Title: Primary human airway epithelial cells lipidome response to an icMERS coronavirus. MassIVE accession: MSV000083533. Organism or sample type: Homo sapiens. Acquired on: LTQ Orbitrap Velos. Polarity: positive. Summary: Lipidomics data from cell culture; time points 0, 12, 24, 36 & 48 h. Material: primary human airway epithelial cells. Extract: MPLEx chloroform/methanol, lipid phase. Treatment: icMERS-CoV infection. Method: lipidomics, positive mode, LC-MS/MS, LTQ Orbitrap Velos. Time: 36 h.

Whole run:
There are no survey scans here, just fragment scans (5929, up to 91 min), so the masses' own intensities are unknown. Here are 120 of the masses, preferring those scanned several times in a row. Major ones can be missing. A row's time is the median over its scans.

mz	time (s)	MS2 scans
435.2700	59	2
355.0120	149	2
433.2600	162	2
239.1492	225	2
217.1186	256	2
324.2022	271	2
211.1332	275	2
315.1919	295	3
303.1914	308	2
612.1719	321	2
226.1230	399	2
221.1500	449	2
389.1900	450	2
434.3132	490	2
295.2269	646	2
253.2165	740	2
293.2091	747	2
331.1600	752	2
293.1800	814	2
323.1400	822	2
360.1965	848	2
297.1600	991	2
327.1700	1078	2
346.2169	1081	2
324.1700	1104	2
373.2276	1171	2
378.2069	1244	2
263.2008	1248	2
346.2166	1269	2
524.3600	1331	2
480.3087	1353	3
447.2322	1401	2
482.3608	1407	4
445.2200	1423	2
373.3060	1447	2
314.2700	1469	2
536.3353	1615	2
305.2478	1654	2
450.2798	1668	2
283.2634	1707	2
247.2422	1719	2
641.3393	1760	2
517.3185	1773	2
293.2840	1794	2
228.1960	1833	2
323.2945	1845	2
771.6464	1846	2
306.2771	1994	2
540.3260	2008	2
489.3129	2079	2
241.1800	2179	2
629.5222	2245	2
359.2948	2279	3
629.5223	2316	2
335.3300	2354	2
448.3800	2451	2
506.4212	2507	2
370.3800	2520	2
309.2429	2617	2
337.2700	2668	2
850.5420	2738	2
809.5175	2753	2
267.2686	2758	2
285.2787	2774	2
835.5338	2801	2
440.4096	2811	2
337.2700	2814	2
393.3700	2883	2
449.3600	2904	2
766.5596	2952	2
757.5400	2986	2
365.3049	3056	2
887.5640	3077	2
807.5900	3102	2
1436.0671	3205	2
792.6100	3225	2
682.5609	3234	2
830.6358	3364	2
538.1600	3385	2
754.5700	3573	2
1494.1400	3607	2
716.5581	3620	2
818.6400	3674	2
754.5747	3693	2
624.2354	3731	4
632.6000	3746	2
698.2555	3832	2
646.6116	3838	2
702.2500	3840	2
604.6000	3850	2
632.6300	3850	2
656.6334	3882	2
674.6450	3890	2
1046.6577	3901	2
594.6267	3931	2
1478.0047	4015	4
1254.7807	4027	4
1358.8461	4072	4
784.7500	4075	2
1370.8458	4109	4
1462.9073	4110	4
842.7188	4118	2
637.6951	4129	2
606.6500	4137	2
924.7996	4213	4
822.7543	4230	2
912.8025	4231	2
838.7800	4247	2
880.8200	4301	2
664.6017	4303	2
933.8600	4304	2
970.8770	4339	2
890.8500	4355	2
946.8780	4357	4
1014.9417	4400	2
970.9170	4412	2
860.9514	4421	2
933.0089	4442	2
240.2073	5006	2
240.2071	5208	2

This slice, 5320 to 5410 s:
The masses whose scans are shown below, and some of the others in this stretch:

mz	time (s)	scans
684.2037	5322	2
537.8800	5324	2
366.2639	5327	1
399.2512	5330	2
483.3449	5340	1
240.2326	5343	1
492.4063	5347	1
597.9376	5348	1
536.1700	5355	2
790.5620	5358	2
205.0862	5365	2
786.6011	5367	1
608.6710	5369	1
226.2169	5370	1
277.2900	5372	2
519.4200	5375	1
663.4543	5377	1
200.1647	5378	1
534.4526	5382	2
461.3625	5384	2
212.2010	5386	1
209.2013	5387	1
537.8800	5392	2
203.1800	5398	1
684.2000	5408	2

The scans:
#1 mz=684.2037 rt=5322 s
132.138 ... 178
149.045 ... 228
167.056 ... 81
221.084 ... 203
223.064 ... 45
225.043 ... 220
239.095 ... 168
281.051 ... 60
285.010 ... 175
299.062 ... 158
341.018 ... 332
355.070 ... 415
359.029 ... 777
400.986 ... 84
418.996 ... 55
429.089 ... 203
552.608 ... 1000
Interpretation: Likely siloxane background ion.

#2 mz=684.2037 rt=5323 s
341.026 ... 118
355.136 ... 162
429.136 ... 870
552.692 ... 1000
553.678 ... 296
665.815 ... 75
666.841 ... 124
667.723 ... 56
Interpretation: Likely siloxane background ion. A better scan would help confirm this.

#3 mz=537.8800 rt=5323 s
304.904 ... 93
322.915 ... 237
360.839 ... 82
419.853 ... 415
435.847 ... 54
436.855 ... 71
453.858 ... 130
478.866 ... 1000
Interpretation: Likely inorganic or metal-containing ion.

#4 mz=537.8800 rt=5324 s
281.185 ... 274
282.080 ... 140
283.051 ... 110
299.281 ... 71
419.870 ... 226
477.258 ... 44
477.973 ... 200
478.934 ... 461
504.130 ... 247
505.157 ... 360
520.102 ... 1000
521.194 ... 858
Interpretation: Likely inorganic or metal-containing ion. A better scan would help confirm this.

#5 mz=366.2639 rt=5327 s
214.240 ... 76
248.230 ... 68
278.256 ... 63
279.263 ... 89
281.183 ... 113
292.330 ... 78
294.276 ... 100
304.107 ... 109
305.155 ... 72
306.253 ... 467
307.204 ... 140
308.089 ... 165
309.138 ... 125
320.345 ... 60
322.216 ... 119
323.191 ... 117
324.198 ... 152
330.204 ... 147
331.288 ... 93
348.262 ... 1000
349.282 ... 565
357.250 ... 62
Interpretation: Ion formula probably C21H36NO4+. A better scan would help confirm this. Some main peaks are unassigned, so the spectrum may be mixed.

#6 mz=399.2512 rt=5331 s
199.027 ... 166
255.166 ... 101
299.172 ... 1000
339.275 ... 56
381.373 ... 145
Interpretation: Composition C18H40O7P+; not identified further. A better scan would help confirm this. Some main peaks are unassigned, so the spectrum may be mixed.

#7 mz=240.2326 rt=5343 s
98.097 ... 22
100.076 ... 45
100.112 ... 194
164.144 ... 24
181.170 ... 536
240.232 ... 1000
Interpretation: Ion formula probably C15H30NO+.

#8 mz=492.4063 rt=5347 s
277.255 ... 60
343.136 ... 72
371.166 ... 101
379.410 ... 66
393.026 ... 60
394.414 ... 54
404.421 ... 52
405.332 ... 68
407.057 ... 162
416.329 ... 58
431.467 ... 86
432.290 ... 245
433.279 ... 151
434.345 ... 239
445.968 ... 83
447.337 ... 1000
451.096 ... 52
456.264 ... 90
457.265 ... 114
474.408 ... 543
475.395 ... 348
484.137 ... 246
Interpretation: Ion formula probably C30H54NO4+. A better scan would help confirm this. Some main peaks are unassigned, so the spectrum may be mixed.

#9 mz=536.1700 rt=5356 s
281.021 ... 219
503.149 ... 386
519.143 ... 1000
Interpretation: Likely siloxane background ion. A better scan would help confirm this.

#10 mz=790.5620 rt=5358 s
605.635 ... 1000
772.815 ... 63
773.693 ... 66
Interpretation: Composition C42H81NO10P+; not identified further. A better scan would help confirm this. Some main peaks are unassigned, so the spectrum may be mixed.

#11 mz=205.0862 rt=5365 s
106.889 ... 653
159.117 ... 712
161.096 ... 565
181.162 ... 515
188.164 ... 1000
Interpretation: Ion formula probably C12H13O3+.

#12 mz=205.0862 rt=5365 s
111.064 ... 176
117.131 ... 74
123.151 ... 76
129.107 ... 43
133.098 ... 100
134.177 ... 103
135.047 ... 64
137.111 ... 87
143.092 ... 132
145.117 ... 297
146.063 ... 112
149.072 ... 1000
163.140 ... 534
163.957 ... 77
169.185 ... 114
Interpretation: Ion formula probably C12H13O3+. A better scan would help confirm this. Some main peaks are unassigned, so the spectrum may be mixed.

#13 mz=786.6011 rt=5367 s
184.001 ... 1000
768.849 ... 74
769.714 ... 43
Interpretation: Ion formula probably C44H85NO8P+.
Peak formulas, by exact mass:
184.001 = C3H7NO6P+

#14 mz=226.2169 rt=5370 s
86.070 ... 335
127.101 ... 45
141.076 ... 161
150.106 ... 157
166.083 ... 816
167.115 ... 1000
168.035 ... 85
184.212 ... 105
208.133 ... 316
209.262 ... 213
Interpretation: Ion formula probably C14H28NO+. A better scan would help confirm this. Some main peaks are unassigned, so the spectrum may be mixed.

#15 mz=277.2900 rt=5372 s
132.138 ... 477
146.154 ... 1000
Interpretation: No formula scored well. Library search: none.

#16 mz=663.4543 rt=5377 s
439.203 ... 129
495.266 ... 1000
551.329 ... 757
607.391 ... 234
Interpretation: [M+H]+ of C42H63O4P, probably Tris(2,4-di-tert-butylphenyl)phosphate, CC(C)(C)c1ccc(OP(=O)(Oc2ccc(C(C)(C)C)cc2C(C)(C)C)Oc2ccc(C(C)(C)C)cc2C(C)(C)C)c(C(C)(C)C)c1. Likely class: Organic phosphoric acids and derivatives.
Structure candidates for C42H63O4P [M+H]+, most likely first:
Tris(2,4-di-tert-butylphenyl)phosphate, CC(C)(C)c1ccc(OP(=O)(Oc2ccc(C(C)(C)C)cc2C(C)(C)C)Oc2ccc(C(C)(C)C)cc2C(C)(C)C)c(C(C)(C)C)c1 80%
tris(3,5-ditert-butylphenyl) phosphate, CC(C)(C)c1cc(OP(=O)(Oc2cc(C(C)(C)C)cc(C(C)(C)C)c2)Oc2cc(C(C)(C)C)cc(C(C)(C)C)c2)cc(C(C)(C)C)c1 4%
something else 16%
Peak formulas, by exact mass:
439.203 = C26H32O4P+
495.266 = C30H40O4P+ (loss of C12H24)
551.329 = C34H48O4P+ (loss of C8H16)
607.391 = C38H56O4P+ (loss of C4H8)

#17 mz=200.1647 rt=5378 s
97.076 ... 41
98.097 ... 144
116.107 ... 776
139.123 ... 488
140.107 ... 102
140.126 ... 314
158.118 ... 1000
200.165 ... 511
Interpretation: Ion C11H22NO2+, likely [M+H]+ of C11H21NO2; structure open.
Peak formulas, by exact mass:
98.097 = C6H12N+ (loss of C5H10O2)
116.107 = C6H14NO+ (loss of C5H8O)
140.107 = C8H14NO+ (loss of C3H8O)
158.118 = C8H16NO2+ (loss of C3H6)
200.165 = C11H22NO2+ precursor

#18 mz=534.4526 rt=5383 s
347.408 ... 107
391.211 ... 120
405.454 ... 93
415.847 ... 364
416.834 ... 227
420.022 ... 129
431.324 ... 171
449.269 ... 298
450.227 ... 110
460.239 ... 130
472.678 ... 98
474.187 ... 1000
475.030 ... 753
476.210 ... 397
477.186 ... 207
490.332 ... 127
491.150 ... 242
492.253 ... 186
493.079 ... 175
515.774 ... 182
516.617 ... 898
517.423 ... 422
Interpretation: Ion formula probably C33H60NO4+.

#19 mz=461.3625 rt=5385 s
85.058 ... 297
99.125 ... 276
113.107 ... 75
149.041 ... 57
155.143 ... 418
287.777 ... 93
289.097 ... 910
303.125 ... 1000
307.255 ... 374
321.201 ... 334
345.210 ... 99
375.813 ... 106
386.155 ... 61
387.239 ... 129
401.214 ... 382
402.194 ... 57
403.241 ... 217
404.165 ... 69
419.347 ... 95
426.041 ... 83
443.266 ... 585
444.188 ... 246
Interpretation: By mass alone: 155.143 C10H19O+, 113.107 C6H13N2+. No formula scored well. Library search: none.

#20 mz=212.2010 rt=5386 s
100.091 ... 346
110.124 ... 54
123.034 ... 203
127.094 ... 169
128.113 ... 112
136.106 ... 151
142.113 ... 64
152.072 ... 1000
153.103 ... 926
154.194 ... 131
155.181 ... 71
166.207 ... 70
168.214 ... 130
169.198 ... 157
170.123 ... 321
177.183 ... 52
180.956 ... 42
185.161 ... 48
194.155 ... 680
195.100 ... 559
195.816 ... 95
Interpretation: Ion formula probably C13H26NO+. Some main peaks are unassigned, so the spectrum may be mixed.

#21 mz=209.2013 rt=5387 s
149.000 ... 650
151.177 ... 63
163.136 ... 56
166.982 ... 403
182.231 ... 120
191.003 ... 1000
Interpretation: Ion formula probably C13H25N2+. A better scan would help confirm this. Some main peaks are unassigned, so the spectrum may be mixed.

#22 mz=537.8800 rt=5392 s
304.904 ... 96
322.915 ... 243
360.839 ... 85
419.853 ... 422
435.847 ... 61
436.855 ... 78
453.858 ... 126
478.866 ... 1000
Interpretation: Likely inorganic or metal-containing ion.

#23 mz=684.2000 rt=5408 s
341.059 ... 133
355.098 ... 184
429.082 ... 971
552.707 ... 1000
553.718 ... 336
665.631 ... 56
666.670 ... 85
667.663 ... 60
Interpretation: Likely siloxane background ion. A better scan would help confirm this.

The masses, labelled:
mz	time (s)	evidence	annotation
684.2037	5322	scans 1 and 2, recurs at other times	probably a siloxane background ion (perhaps background, or a peak's tail)
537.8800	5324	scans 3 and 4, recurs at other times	probably an inorganic or metal-containing ion (perhaps background, or a peak's tail)
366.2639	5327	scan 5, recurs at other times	tentatively C21H36NO4+ (the spectrum may be mixed) (perhaps background, or a peak's tail)
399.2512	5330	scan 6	probably C18H40O7P+ (the spectrum may be mixed)
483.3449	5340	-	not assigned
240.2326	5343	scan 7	tentatively C15H30NO+
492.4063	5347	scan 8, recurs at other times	tentatively C30H54NO4+ (the spectrum may be mixed) (perhaps background, or a peak's tail)
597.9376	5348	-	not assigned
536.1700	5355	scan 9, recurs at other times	probably a siloxane background ion (perhaps background, or a peak's tail)
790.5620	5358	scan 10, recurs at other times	probably C42H81NO10P+ (the spectrum may be mixed) (perhaps background, or a peak's tail)
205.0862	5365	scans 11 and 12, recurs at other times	tentatively C12H13O3+ (perhaps background, or a peak's tail)
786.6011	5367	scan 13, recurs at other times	tentatively C44H85NO8P+ (perhaps background, or a peak's tail)
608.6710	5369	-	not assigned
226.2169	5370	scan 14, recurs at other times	tentatively C14H28NO+ (the spectrum may be mixed) (perhaps background, or a peak's tail)
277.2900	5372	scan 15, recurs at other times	not assigned (perhaps background, or a peak's tail)
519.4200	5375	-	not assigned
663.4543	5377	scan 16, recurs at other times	likely Tris(2,4-di-tert-butylphenyl)phosphate, C42H63O4P [M+H]+, usually a lab contaminant (perhaps background, or a peak's tail)
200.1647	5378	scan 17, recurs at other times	probably C11H21NO2 [M+H]+ (perhaps background, or a peak's tail)
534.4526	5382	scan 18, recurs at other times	tentatively C33H60NO4+ (perhaps background, or a peak's tail)
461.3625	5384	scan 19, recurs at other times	not assigned (perhaps background, or a peak's tail)
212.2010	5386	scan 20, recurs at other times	tentatively C13H26NO+ (the spectrum may be mixed) (perhaps background, or a peak's tail)
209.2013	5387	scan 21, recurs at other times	tentatively C13H25N2+ (the spectrum may be mixed) (perhaps background, or a peak's tail)
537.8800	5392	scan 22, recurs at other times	probably an inorganic or metal-containing ion (perhaps background, or a peak's tail)
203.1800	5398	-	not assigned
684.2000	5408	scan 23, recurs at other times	probably a siloxane background ion (perhaps background, or a peak's tail)